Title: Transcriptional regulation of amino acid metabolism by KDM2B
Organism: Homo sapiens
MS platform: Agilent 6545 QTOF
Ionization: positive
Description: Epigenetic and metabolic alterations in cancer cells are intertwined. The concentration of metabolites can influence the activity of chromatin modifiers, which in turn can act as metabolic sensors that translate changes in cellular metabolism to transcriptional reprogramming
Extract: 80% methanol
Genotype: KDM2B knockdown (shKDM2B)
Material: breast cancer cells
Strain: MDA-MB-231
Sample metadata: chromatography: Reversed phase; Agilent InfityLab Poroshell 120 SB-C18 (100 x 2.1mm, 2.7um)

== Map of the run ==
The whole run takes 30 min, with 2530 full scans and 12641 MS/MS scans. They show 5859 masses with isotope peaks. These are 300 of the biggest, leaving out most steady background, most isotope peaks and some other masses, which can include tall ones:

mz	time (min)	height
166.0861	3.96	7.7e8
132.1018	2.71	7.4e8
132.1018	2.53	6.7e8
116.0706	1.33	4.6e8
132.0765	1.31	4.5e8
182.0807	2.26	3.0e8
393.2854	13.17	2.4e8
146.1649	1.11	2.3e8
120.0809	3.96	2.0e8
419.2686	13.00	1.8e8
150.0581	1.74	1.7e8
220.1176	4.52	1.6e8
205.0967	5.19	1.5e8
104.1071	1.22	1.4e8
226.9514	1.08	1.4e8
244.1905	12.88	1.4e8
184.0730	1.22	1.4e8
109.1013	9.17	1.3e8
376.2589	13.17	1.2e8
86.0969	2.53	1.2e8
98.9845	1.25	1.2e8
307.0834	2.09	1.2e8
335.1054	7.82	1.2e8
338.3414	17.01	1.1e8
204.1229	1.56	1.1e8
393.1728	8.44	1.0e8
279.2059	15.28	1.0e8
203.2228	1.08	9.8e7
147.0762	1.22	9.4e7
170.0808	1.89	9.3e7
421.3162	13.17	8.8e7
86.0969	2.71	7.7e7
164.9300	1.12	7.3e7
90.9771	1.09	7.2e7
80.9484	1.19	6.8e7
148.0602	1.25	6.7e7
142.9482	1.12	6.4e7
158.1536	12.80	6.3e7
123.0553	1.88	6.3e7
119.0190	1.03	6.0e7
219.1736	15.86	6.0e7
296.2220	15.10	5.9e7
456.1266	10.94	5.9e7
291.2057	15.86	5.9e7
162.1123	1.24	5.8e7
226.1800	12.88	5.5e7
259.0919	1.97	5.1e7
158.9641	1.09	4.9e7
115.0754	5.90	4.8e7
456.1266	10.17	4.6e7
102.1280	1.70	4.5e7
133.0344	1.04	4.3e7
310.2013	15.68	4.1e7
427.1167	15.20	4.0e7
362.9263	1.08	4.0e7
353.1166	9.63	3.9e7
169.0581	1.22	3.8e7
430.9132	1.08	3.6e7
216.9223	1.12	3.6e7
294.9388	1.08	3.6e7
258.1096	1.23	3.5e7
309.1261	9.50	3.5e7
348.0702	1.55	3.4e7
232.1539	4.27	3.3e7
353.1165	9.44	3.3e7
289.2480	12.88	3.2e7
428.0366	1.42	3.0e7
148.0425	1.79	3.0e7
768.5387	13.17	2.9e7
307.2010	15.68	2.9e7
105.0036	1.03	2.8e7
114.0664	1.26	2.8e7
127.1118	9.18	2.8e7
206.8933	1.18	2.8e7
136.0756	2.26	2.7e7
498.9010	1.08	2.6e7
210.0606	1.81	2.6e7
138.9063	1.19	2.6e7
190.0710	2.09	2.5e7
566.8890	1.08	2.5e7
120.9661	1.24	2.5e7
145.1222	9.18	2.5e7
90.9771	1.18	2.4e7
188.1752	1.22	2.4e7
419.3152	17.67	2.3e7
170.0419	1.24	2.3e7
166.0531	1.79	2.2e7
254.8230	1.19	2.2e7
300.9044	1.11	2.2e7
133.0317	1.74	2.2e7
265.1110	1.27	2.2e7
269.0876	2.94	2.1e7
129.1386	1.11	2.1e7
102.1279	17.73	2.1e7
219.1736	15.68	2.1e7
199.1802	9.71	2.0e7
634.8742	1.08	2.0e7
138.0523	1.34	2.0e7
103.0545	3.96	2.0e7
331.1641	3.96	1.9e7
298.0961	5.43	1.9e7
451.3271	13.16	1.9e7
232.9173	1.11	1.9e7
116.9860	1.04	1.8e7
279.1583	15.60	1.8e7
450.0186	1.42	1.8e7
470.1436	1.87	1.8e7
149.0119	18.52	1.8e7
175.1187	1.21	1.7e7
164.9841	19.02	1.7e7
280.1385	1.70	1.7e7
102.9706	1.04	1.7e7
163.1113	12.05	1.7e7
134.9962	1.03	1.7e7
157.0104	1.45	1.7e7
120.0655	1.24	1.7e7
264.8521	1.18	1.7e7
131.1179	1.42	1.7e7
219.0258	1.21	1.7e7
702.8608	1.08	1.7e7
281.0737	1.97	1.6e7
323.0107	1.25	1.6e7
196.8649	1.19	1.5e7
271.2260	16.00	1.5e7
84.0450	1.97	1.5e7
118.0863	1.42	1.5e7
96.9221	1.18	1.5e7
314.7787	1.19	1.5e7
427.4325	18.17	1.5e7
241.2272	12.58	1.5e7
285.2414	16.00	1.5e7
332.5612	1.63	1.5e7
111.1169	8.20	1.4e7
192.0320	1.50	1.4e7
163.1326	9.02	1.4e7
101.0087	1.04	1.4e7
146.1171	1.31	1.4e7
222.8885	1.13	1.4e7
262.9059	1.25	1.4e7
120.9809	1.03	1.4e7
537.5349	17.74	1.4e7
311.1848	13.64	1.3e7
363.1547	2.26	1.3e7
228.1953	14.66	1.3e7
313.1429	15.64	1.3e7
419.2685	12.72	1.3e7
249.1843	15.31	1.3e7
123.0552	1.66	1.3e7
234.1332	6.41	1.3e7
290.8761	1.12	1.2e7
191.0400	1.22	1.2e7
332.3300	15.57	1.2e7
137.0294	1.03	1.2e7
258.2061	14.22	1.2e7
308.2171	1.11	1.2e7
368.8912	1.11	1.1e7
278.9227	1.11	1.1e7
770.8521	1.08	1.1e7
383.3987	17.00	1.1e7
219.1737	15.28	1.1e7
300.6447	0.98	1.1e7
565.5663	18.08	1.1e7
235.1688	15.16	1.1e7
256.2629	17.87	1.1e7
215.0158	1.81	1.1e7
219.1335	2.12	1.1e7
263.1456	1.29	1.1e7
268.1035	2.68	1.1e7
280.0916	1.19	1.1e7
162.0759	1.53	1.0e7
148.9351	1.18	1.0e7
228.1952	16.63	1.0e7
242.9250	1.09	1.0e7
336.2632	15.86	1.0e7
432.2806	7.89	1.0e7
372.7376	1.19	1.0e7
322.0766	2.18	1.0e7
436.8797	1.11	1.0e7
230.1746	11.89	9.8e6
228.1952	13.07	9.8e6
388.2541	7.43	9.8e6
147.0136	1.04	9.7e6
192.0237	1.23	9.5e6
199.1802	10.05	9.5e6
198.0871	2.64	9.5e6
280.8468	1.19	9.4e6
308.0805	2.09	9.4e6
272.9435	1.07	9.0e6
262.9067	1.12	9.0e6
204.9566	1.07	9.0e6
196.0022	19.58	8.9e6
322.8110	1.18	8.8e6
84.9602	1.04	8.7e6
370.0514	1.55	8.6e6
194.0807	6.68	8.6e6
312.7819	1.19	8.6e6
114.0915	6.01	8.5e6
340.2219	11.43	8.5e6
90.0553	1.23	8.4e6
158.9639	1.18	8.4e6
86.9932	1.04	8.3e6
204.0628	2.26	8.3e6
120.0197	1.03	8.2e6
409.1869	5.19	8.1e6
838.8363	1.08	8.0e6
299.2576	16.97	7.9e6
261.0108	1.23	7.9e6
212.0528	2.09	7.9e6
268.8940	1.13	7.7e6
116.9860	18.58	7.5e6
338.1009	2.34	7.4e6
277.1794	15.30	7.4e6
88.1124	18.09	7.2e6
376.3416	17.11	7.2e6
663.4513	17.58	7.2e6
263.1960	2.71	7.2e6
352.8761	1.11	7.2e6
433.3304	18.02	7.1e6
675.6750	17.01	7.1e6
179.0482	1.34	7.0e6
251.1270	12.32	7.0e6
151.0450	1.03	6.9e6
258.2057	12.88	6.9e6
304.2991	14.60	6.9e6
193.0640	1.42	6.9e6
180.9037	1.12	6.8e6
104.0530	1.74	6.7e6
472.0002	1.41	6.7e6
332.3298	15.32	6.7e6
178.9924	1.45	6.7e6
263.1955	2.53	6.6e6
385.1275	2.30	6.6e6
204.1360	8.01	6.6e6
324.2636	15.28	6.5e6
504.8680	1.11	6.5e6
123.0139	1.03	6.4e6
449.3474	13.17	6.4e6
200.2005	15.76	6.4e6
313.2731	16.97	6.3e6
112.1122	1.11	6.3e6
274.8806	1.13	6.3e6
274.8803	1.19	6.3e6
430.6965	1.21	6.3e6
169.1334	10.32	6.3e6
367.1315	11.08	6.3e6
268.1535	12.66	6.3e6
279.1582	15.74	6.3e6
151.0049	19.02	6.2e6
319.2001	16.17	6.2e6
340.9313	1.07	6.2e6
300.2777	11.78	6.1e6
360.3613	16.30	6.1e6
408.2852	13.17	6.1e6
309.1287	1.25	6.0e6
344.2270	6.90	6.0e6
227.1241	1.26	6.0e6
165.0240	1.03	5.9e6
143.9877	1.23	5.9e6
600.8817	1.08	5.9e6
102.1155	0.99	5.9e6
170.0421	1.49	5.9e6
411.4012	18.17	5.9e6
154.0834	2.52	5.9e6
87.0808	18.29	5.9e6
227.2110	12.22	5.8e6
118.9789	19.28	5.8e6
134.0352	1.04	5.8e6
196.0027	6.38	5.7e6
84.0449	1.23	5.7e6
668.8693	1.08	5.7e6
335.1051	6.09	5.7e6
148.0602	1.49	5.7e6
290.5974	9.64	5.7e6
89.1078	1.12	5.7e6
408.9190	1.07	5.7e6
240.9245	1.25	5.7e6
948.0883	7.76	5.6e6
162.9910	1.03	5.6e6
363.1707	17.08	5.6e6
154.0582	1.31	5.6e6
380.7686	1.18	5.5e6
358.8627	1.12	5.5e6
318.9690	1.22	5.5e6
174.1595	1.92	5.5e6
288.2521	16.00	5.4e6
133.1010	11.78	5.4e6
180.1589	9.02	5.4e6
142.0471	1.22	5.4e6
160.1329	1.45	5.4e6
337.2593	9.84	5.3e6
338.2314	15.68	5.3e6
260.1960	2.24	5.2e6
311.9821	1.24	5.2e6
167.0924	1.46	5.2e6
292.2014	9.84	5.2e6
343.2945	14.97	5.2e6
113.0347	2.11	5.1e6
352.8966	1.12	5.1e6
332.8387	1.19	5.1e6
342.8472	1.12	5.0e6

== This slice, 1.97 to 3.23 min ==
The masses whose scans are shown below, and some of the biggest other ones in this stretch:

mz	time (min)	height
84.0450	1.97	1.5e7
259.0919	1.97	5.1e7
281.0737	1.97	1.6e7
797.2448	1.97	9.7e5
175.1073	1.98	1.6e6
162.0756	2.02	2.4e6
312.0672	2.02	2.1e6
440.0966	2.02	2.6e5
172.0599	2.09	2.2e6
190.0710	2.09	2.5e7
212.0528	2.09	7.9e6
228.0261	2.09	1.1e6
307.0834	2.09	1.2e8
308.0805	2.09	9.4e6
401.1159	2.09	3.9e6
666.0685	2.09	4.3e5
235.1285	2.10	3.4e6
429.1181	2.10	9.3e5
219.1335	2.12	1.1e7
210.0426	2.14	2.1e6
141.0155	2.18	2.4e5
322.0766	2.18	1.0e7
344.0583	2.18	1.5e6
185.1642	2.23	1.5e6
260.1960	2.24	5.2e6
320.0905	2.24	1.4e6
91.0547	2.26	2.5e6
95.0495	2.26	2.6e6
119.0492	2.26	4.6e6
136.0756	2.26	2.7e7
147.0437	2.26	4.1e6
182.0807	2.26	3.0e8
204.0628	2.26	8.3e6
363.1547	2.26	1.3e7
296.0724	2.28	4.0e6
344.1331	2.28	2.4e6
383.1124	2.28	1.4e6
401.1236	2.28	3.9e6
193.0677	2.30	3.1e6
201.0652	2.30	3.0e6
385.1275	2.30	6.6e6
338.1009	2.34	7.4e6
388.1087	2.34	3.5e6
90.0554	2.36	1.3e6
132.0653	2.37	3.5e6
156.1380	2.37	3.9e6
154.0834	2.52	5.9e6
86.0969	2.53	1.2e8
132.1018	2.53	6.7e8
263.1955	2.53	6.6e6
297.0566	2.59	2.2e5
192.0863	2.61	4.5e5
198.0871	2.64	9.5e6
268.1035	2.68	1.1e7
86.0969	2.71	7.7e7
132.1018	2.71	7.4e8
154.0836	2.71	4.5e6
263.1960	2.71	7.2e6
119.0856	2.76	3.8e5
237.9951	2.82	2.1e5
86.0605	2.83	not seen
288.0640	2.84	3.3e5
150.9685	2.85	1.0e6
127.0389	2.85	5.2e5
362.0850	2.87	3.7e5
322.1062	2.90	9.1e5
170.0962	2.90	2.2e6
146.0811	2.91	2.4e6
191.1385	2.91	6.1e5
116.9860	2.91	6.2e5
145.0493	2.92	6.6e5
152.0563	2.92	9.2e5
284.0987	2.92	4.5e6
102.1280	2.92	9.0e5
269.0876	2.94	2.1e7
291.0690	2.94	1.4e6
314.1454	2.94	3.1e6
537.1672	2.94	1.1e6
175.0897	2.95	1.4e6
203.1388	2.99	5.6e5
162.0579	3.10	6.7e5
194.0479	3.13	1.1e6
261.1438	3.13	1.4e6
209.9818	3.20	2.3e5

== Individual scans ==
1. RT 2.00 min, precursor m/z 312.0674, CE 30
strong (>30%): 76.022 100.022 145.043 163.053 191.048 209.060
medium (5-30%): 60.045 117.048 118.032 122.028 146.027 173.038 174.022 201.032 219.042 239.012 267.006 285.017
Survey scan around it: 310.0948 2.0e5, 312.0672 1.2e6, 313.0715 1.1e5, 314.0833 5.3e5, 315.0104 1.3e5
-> Likely Cys-Ser-Cys, NC(CS)C(=O)NC(CO)C(=O)NC(CS)C(=O)O or a close isomer (C9H17N3O5S2, [M+H]+). Confidence 0.72.
Assigned peaks: 60.045 C2H6NO+ | 76.022 C2H6NS+ | 100.022 C4H6NS+ | 117.048 C4H9N2S+ loss of C5H9NO5S | 118.032 C4H8NOS+ loss of C5H10N2O4S | 122.028 C3H8NO2S+ loss of C6H10N2O3S | 145.043 C5H9N2OS+ loss of C4H9NO4S | 146.027 C5H8NO2S+ loss of C4H10N2O3S | 163.053 C5H11N2O2S+ loss of C4H7NO3S | 173.038 C6H9N2O2S+ loss of C3H9NO3S | 174.022 C6H8NO3S+ loss of C3H10N2O2S | 209.060 C6H13N2O4S+ loss of C3H5NOS

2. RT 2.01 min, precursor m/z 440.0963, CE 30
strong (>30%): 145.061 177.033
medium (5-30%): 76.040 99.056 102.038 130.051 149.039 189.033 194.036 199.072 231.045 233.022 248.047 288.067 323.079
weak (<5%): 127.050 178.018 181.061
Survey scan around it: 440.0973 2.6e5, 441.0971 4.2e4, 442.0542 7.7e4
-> Tentative composition C14H22N3O11S+. Confidence 0.66.
Chance of each structure for C14H21N3O11S [M+H]+: NC(CCC(=O)NC(CS(=O)C(CC(=O)O)C(=O)O)C(=O)NCC(=O)O)C(=O)O (in silico) 0.15 | something else 0.85
Assigned peaks: 76.040 C2H6NO2+ | 99.056 C4H7N2O+ | 102.038 C4H8NS+ | 127.050 C5H7N2O2+ | 130.051 C5H8NO3+ | 145.061 C5H9N2O3+ | 178.018 C5H8NO4S+ | 181.061 C8H9N2O3+ | 199.072 C8H11N2O4+ | 231.045 C8H11N2O4S+

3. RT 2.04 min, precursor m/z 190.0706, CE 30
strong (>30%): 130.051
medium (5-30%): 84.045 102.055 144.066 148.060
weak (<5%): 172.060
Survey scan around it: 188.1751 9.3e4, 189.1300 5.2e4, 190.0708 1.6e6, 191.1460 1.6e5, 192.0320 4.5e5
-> Neutral formula C7H11NO5 ([M+H]+); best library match N-acetyl-dl-glutamic acid, SMILES CC(=O)NC(CCC(=O)O)C(=O)O. Compound class: Organic acids and derivatives / Carboxylic acids and derivatives.
Assigned peaks: 84.045 C4H6NO+ loss of C3H6O4 | 102.055 C4H8NO2+ loss of C3H4O3 | 130.051 C5H8NO3+ (piece *CC(NC(C)=O)C(=O)O) | 144.066 C6H10NO3+ loss of CH2O2

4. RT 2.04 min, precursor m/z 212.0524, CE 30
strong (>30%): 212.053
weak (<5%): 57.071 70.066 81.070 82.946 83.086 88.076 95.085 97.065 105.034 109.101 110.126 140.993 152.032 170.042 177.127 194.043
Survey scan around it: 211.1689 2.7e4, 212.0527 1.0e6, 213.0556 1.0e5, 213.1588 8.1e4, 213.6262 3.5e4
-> Comes out with scan 3, and the two masses fit one molecule, C7H11NO5, as [M+H]+ there and [M+Na]+ here. [M+Na]+ of C7H11NO5; best candidate, uncertain: N-acetyl-dl-glutamic acid, CC(=O)NC(CCC(=O)O)C(=O)O. Confidence 0.50. Likely class: Carboxylic acids and derivatives.
Chance of each structure for C7H11NO5 [M+Na]+: N-acetyl-dl-glutamic acid, CC(=O)NC(CCC(=O)O)C(=O)O 0.50 | something else 0.50
Assigned peaks: 57.071 C4H9+ loss of C3H2NNaO5 | 70.066 C4H8N+ loss of C3H3NaO5 | 81.070 C6H9+ loss of CH2NNaO5 | 88.076 C4H10NO+ loss of C3HNaO4 | 97.065 C6H9O+ loss of CH2NNaO4 | 105.034 C7H5O+ | 152.032 C5H7NNaO3+ loss of C2H4O2 | 194.043 C7H9NNaO4+ loss of H2O | 212.053 C7H11NNaO5+ precursor

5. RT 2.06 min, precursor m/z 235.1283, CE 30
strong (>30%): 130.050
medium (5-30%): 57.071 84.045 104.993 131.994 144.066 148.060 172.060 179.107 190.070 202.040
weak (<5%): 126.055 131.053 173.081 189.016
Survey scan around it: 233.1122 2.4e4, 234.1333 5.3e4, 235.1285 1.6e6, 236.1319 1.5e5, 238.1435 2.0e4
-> [M+NH4]+ of C9H15NO5, probably 2-(butanoylamino)pentanedioic acid, CCCC(=O)NC(CCC(=O)O)C(=O)O. Confidence 0.79. Likely class: Carboxylic acids and derivatives.
Chance of each structure for C9H15NO5 [M+NH4]+: 2-(butanoylamino)pentanedioic acid, CCCC(=O)NC(CCC(=O)O)C(=O)O 0.79 | something else 0.21
Assigned peaks: 57.071 C4H9+ loss of C5H10N2O5 | 84.045 C4H6NO+ loss of C5H13NO4 | 126.055 C6H8NO2+ | 130.050 C5H8NO3+ loss of C4H11NO2 | 144.066 C6H10NO3+ (piece *C(NC(=O)CCC)C(=O)O) | 148.060 C5H10NO4+ (piece *NC(CCC(=O)O)C(=O)O) | 172.060 C7H10NO4+

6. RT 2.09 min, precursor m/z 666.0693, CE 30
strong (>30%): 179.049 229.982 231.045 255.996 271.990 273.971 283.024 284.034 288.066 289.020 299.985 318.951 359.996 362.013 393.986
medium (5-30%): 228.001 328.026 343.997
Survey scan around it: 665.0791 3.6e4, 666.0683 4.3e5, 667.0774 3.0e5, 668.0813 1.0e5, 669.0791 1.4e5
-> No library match. No formula scored well.

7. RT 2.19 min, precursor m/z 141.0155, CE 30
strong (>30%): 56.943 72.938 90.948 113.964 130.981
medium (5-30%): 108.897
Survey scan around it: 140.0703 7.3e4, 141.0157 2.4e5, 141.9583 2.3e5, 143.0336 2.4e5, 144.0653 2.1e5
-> Likely inorganic or metal-containing ion. Confidence 0.80.

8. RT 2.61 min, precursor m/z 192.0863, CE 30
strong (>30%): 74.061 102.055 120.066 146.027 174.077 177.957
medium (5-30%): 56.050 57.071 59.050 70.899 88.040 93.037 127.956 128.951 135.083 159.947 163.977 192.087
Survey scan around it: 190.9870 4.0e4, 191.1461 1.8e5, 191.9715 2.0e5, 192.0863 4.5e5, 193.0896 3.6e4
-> C7H14NO5+; most likely C7H13NO5 as [M+H]+. No structure assigned. Confidence 0.99.
Chance of each structure for C7H13NO5 [M+H]+: N-lactoylthreonine, CC(O)C(=O)NC(C(=O)O)C(C)O 0.10 | CC(O)C(NC(=O)CCO)C(=O)O (in silico) 0.04 | something else 0.86
Assigned peaks: 56.050 C3H6N+ loss of C4H8O5 | 57.071 C4H9+ loss of C3H5NO5 | 59.050 C3H7O+ loss of C4H7NO4 | 74.061 C3H8NO+ loss of C4H6O4 | 88.040 C3H6NO2+ loss of C4H8O3 | 102.055 C4H8NO2+ loss of C3H6O3 | 120.066 C4H10NO3+ loss of C3H4O2 | 174.077 C7H12NO4+ loss of H2O | 192.087 C7H14NO5+ precursor

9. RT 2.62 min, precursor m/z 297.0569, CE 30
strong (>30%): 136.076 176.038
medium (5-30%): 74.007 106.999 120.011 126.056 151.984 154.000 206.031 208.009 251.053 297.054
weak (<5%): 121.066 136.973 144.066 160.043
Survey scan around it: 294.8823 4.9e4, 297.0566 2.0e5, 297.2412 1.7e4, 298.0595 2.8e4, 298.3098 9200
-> C9H17N2O5S2+; most likely C9H16N2O5S2 as [M+H]+. No structure assigned. Confidence 0.95. Likely class: Carboxylic acids and derivatives.
Assigned peaks: 74.007 C2H4NS+ | 120.011 C3H6NO2S+ loss of C6H11NO3S | 126.056 C6H8NO2+ loss of C3H9NO3S2 | 136.076 C8H10NO+ | 151.984 C3H6NO2S2+ loss of C6H11NO3 | 154.000 C3H8NO2S2+ loss of C6H9NO3 | 176.038 C6H10NO3S+ loss of C3H7NO2S | 206.031 C7H12NO2S2+ loss of C2H5NO3 | 251.053 C8H15N2O3S2+ loss of CH2O2

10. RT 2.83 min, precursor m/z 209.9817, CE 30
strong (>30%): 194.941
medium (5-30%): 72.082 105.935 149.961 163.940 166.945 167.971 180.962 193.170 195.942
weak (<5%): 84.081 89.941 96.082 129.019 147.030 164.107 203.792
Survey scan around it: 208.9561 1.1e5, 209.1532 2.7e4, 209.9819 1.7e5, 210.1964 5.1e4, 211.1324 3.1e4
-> Likely inorganic or metal-containing ion. Confidence 0.80.

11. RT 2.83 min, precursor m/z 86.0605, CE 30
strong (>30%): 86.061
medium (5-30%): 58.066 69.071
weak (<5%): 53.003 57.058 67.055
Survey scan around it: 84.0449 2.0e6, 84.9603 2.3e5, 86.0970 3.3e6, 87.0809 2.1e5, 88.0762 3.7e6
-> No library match. No formula scored well. Losses from the precursor: CO to 58.066. Small ions: 58.066 C3H8N+.

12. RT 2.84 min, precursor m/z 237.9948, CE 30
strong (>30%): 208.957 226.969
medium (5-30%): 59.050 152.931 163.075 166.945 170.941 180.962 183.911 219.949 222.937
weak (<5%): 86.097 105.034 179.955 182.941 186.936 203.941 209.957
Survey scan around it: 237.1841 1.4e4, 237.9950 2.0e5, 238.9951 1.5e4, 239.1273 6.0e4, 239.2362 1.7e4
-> Likely inorganic or metal-containing ion. Confidence 0.80.

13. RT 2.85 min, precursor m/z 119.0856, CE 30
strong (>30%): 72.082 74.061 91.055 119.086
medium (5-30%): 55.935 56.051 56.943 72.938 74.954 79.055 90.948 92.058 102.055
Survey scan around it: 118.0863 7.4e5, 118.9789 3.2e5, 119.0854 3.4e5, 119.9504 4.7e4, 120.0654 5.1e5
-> Ion formula C9H11+; adduct and structure open. Possibly formed in the source. Some main peaks are unassigned, so the spectrum may be mixed.

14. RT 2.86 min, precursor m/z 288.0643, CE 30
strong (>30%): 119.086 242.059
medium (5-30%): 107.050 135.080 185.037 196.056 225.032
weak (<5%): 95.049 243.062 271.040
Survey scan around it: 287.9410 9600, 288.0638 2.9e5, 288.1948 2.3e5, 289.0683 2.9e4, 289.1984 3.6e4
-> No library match. No formula scored well. Small ions: 119.086 C9H11+, 107.050 C7H7O+.

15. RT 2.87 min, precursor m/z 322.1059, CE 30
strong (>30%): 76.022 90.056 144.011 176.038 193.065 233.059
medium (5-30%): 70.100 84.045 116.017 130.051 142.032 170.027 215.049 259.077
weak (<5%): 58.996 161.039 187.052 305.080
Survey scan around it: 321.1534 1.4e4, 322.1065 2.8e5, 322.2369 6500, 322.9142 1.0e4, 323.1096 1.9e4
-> Tentatively COC(=O)CNC(=O)C(CS)NC(=O)CCC(N)C(=O)O or a related isomer (C11H19N3O6S, [M+H]+). Confidence 0.63. Likely class: Carboxylic acids and derivatives.
Assigned peaks: 76.022 C2H6NS+ | 84.045 C4H6NO+ | 90.056 C3H8NO2+ | 116.017 C4H6NOS+ | 130.051 C5H8NO3+ loss of C6H12N2O3S | 142.032 C6H8NOS+ loss of C5H12N2O5 | 144.011 C5H6NO2S+ loss of C6H14N2O4 | 161.039 C5H9N2O2S+ loss of C6H11NO4 | 170.027 C7H8NO2S+ loss of C4H12N2O4 | 176.038 C6H10NO3S+ loss of C5H10N2O3 | 193.065 C6H13N2O3S+ loss of C5H7NO3 | 215.049 C8H11N2O3S+ loss of C3H9NO3 | 233.059 C8H13N2O4S+ loss of C3H7NO2 | 259.077 C10H15N2O4S+ loss of CH5NO2 | 305.080 C11H17N2O6S+ loss of NH3

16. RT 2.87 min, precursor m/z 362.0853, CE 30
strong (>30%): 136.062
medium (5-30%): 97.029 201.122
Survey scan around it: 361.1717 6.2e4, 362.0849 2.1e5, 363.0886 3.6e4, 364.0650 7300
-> C11H17N5O7P+; most likely C11H16N5O7P as [M+H]+. No structure assigned. Confidence 0.99.
Chance of each structure for C11H16N5O7P [M+H]+: COP(=O)(O)OCC1OC(n2cnc3c(N)ncnc32)C(O)C1O 0.16 | something else 0.84
Assigned peaks: 97.029 C5H5O2+ | 136.062 C5H6N5+

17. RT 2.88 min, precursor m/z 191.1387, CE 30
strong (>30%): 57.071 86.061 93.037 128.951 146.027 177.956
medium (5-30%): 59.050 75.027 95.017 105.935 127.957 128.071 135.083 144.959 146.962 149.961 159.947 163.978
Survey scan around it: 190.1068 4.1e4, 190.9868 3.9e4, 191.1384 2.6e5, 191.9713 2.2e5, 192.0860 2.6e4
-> Tentative composition C8H19N2O3+. Some main peaks are unassigned, so the spectrum may be mixed.

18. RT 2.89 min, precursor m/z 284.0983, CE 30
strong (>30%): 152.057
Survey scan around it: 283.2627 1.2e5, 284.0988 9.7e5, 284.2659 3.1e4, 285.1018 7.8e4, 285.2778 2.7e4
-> Tentatively Guanosine, Nc1nc2c(ncn2C2OC(CO)C(O)C2O)c(=O)[nH]1 or a related isomer (C10H13N5O5, [M+H]+). Confidence 0.51. Likely class: Purine nucleosides.
Chance of each structure for C10H13N5O5 [M+H]+: Guanosine, Nc1nc2c(ncn2C2OC(CO)C(O)C2O)c(=O)[nH]1 0.23 | Nc1c2ncn(C3OC(CO)C(O)C3O)c2nc[n+]1[O-] 0.05 | Crotonoside, Nc1nc(O)nc2c1ncn2C1OC(CO)C(O)C1O 0.03 | something else 0.69
Assigned peaks: 152.057 C5H6N5O+ loss of C5H8O4

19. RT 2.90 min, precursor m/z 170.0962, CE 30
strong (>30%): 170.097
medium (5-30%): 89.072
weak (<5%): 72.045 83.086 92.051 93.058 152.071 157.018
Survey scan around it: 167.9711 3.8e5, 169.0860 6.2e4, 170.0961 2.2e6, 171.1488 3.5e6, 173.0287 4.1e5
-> Ion formula C12H12N+; adduct and structure open.

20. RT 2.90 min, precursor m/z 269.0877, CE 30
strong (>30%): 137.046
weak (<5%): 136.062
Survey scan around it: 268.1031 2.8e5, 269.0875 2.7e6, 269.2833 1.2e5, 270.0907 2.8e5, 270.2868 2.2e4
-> Inosine, O=c1nc[nH]c2c1ncn2C1OC(CO)C(O)C1O; C10H12N4O5, [M+H]+. No standard was run. Confidence 0.91.
Chance of each structure for C10H12N4O5 [M+H]+: Inosine, O=c1nc[nH]c2c1ncn2C1OC(CO)C(O)C1O 0.91 | something else 0.09
Assigned peaks: 137.046 C5H5N4O+ (piece *n1cnc2c(=O)nc[nH]c21)

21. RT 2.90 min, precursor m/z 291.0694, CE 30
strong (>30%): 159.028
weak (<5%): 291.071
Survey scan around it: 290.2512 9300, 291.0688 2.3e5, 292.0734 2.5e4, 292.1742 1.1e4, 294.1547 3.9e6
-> Elutes with scan 20, and the two masses fit one molecule, C10H12N4O5, as [M+H]+ there and [M+Na]+ here. [M+Na]+ of C10H12N4O5; best candidate, uncertain: Inosine, O=c1nc[nH]c2c1ncn2C1OC(CO)C(O)C1O. Confidence 0.62. Likely class: Purine nucleosides.
Chance of each structure for C10H12N4O5 [M+Na]+: Inosine, O=c1nc[nH]c2c1ncn2C1OC(CO)C(O)C1O 0.62 | O=C1N=CN=C2C1C=NN2C1OC(CO)C(O)C1O 0.06 | something else 0.32
Assigned peaks: 159.028 C5H4N4NaO+ loss of C5H8O4 | 291.071 C10H12N4NaO5+ precursor

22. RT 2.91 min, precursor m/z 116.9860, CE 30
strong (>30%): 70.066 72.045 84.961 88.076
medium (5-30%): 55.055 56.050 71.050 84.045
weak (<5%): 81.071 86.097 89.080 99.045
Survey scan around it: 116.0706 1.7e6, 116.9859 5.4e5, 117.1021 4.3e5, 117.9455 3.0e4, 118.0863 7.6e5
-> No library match. No formula scored well. Losses from the precursor: CH4O to 84.961.

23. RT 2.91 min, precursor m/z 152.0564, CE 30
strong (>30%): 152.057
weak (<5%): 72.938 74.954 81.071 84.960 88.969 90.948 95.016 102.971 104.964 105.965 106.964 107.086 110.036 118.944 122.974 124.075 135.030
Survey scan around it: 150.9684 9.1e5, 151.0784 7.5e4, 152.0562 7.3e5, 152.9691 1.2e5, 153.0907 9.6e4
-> Ion formula C5H6N5O+; adduct and structure open. Possibly formed in the source.

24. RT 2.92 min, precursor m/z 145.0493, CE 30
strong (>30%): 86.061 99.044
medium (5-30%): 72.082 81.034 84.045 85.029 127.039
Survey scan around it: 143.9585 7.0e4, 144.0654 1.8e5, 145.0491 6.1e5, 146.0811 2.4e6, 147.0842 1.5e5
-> Ion formula C6H9O4+; adduct and structure open. Possibly formed in the source. Some main peaks are unassigned, so the spectrum may be mixed.

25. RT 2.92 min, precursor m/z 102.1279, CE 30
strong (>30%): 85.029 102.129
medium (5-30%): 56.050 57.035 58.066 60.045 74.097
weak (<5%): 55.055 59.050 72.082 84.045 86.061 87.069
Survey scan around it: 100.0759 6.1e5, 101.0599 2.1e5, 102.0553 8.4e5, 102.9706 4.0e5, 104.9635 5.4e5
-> C6H16N+; most likely C6H15N as [M+H]+. No structure assigned.

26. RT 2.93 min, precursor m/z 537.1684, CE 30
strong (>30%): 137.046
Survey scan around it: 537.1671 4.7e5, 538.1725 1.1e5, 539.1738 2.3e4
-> Comes out with scan 20, and the two masses fit one molecule, C10H12N4O5, as [M+H]+ there and [2M+H]+ here. That would make the ion C20H25N8O10+.
Assigned peaks: 137.046 C5H5N4O+

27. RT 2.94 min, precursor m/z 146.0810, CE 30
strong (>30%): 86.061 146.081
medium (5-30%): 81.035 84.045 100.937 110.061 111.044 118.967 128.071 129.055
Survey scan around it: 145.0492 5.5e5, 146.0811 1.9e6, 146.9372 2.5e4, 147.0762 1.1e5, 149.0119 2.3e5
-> C6H12NO3+; most likely C6H11NO3 as [M+H]+. No structure assigned. A better scan would help confirm this. Confidence 0.72.
Chance of each structure for C6H11NO3 [M+H]+: 4-acetamidobutanoate, CC(=O)NCCCC(=O)O 0.32 | N-(1-hydroxy-3-oxobutan-2-yl)acetamide, CC(=O)NC(CO)C(C)=O 0.03 | something else 0.65
Assigned peaks: 81.035 C5H5O+ | 84.045 C4H6NO+ loss of C2H6O2 | 86.061 C4H8NO+ loss of C2H4O2 | 110.061 C6H8NO+ loss of 2 H2O | 111.044 C6H7O2+ loss of H2O + NH3 | 128.071 C6H10NO2+ loss of H2O | 129.055 C6H9O3+ loss of NH3 | 146.081 C6H12NO3+ precursor

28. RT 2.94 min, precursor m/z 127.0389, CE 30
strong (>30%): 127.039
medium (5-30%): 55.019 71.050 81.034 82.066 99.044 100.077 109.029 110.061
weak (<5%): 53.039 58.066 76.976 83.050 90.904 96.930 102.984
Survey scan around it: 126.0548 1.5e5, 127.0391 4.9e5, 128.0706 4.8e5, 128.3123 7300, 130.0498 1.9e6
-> Ion formula C6H7O3+; adduct and structure open. Confidence 1.00.
Assigned peaks: 53.039 C4H5+ loss of C2H2O3 | 55.019 C3H3O+ loss of C3H4O2 | 71.050 C4H7O+ loss of C2O2 | 81.034 C5H5O+ loss of CH2O2 | 83.050 C5H7O+ loss of CO2 | 99.044 C5H7O2+ loss of CO | 109.029 C6H5O2+ loss of H2O | 127.039 C6H7O3+ precursor

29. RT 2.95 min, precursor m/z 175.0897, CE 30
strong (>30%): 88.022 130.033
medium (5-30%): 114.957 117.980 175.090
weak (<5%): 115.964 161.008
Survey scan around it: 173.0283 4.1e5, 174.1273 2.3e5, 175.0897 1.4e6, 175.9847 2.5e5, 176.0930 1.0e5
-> C7H15N2OS+; most likely C7H14N2OS as [M+H]+. No structure assigned. Confidence 0.89.
Chance of each structure for C7H14N2OS [M+H]+: N,N-dimethylmorpholine-4-carbothioamide, CN(C)C(=S)N1CCOCC1 0.37 | something else 0.63
Assigned peaks: 88.022 C3H6NS+ loss of C4H9NO | 130.033 C5H8NOS+ loss of C2H7N | 175.090 C7H15N2OS+ precursor

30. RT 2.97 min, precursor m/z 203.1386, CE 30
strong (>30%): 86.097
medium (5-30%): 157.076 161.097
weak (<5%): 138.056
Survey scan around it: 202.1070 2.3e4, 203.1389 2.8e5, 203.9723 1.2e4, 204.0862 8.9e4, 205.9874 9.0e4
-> C9H19N2O3+; most likely C9H18N2O3 as [M+H]+. No structure assigned. Confidence 0.96. Likely class: Carboxylic acids and derivatives.
Chance of each structure for C9H18N2O3 [M+H]+: Ala-Ile, CCC(C)C(NC(=O)C(C)N)C(=O)O 0.23 | Ala-Leu, CC(C)CC(NC(=O)C(C)N)C(=O)O 0.04 | something else 0.73
Assigned peaks: 86.097 C5H12N+ loss of C4H7NO3

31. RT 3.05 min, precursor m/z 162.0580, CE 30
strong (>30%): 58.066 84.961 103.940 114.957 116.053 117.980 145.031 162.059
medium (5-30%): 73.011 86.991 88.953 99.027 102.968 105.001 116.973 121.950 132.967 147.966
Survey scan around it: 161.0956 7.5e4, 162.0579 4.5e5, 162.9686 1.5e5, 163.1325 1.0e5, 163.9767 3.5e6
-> C6H12NO2S+; most likely C6H11NO2S as [M+H]+. No structure assigned. Confidence 0.94. Likely class: Carboxylic acids and derivatives.
Chance of each structure for C6H11NO2S [M+H]+: 2-ethyl-1,3-thiazolidine-4-carboxylic acid, CCC1NC(C(=O)O)CS1 0.20 | CC1(C)NC(C(=O)O)CS1 0.14 | something else 0.66
Assigned peaks: 58.066 C3H8N+ loss of C3H4O2S | 73.011 C3H5S+ loss of C3H7NO2 | 86.991 C3H3OS+ loss of C3H9NO | 99.027 C5H7S+ loss of CH5NO2 | 105.001 C3H5O2S+ loss of C3H7N | 116.053 C5H10NS+ loss of CH2O2 | 145.031 C6H9O2S+ loss of NH3 | 162.059 C6H12NO2S+ precursor

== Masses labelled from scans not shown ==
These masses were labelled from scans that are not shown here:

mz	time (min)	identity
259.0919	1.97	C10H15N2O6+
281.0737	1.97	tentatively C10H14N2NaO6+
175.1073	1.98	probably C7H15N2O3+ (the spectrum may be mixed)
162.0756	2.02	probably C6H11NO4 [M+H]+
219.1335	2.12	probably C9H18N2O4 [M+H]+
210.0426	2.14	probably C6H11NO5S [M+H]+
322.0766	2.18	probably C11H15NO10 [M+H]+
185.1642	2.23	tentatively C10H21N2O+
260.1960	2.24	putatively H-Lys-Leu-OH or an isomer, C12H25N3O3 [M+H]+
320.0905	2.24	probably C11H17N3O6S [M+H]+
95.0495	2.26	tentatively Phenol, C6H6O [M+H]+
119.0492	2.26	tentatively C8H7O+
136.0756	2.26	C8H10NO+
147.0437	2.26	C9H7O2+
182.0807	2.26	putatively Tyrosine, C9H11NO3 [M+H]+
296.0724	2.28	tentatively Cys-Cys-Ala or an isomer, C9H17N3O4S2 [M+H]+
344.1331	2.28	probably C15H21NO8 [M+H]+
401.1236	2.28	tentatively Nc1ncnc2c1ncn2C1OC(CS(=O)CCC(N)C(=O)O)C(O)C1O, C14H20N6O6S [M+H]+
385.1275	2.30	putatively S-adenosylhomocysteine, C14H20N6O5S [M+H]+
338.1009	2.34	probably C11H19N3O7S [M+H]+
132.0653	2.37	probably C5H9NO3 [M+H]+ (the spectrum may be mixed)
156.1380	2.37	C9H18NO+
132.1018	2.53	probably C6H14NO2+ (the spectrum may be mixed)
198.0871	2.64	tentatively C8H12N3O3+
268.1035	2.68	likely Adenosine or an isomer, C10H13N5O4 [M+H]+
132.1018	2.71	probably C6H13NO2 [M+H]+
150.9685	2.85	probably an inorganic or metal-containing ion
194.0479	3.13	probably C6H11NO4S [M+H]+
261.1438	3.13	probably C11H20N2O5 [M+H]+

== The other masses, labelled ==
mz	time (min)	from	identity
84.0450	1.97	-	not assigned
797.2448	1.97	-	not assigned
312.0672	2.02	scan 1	likely Cys-Ser-Cys or an isomer, C9H17N3O5S2 [M+H]+
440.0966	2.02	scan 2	tentatively C14H22N3O11S+
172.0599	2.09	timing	probably [M+H-H2O]+ of the molecule that gives 190.0710 (putatively N-acetyl-dl-glutamic acid)
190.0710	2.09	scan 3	putatively N-acetyl-dl-glutamic acid, C7H11NO5 [M+H]+
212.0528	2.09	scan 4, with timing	probably [M+Na]+ of the molecule that gives 190.0710 (putatively N-acetyl-dl-glutamic acid)
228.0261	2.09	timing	probably [M+K]+ of the molecule that gives 190.0710 (putatively N-acetyl-dl-glutamic acid)
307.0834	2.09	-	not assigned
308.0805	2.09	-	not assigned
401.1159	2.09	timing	probably [2M+Na]+ of the molecule that gives 190.0710 (putatively N-acetyl-dl-glutamic acid)
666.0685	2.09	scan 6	not assigned
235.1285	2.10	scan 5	likely 2-(butanoylamino)pentanedioic acid, C9H15NO5 [M+NH4]+
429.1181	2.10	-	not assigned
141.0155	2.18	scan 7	probably an inorganic or metal-containing ion
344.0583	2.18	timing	probably [M+Na]+ of the molecule that gives 322.0766 (C11H15NO10)
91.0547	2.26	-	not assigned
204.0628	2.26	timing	probably [M+Na]+ of the molecule that gives 182.0807 (putatively Tyrosine)
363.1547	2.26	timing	probably [2M+H]+ of the molecule that gives 182.0807 (putatively Tyrosine)
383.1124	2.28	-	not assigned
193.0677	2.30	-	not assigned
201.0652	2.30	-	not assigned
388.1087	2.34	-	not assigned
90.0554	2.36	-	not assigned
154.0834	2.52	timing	probably [M+Na]+ of the molecule that gives 132.1018 (C6H13NO2)
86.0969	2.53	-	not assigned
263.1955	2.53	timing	probably [2M+H]+ of the molecule that gives 132.1018 (C6H13NO2)
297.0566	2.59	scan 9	probably C9H16N2O5S2 [M+H]+
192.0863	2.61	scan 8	probably C7H13NO5 [M+H]+
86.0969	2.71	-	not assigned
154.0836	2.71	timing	probably [M+Na]+ of the molecule that gives 132.1018 (C6H13NO2)
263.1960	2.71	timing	probably [2M+H]+ of the molecule that gives 132.1018 (C6H13NO2)
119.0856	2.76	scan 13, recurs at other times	probably C9H11+ (the spectrum may be mixed) (perhaps background, or a peak's tail)
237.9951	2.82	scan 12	probably an inorganic or metal-containing ion
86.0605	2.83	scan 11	not assigned
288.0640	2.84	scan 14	not assigned
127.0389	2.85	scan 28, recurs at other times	C6H7O3+ (perhaps background, or a peak's tail)
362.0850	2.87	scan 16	probably C11H16N5O7P [M+H]+
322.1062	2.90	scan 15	tentatively COC(=O)CNC(=O)C(CS)NC(=O)CCC(N)C(=O)O or an isomer, C11H19N3O6S [M+H]+
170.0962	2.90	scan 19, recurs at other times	probably C12H12N+ (perhaps background, or a peak's tail)
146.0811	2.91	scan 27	probably C6H11NO3 [M+H]+
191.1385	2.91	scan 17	tentatively C8H19N2O3+ (the spectrum may be mixed)
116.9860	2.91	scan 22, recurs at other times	not assigned (perhaps background, or a peak's tail)
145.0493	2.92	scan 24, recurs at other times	probably C6H9O4+ (the spectrum may be mixed) (perhaps background, or a peak's tail)
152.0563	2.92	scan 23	probably C5H6N5O+
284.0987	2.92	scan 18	tentatively Guanosine or an isomer, C10H13N5O5 [M+H]+
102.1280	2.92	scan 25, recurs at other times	probably C6H15N [M+H]+ (perhaps background, or a peak's tail)
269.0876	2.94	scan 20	Inosine, C10H12N4O5 [M+H]+
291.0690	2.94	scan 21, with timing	probably [M+Na]+ of the molecule that gives 269.0876 (Inosine)
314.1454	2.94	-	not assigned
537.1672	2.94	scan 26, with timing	probably [2M+H]+ of the molecule that gives 269.0876 (Inosine)
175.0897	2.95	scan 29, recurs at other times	probably C7H14N2OS [M+H]+ (perhaps background, or a peak's tail)
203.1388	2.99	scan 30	probably C9H18N2O3 [M+H]+
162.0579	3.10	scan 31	probably C6H11NO2S [M+H]+
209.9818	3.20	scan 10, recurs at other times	probably an inorganic or metal-containing ion (perhaps background, or a peak's tail)

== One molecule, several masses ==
- At 2.09 min, 5 masses probably come from one molecule, putatively N-acetyl-dl-glutamic acid (C7H11NO5): 190.0710 [M+H]+, 212.0528 [M+Na]+, 228.0261 [M+K]+, 172.0599 [M+H-H2O]+ and 401.1159 [2M+Na]+.
- At 2.18 min, 2 masses probably come from one molecule, C11H15NO10: 322.0766 [M+H]+ and 344.0583 [M+Na]+.
- At 2.26 min, 3 masses probably come from one molecule, putatively Tyrosine (C9H11NO3): 182.0807 [M+H]+, 204.0628 [M+Na]+ and 363.1547 [2M+H]+.
- At 2.53 min, 3 masses probably come from one molecule, C6H13NO2: 132.1018 [M+H]+, 154.0834 [M+Na]+ and 263.1955 [2M+H]+.
- At 2.71 min, 3 masses probably come from one molecule, C6H13NO2: 132.1018 [M+H]+, 154.0836 [M+Na]+ and 263.1960 [2M+H]+.
- At 2.94 min, 3 masses probably come from one molecule, Inosine (C10H12N4O5): 269.0876 [M+H]+, 291.0690 [M+Na]+ and 537.1672 [2M+H]+.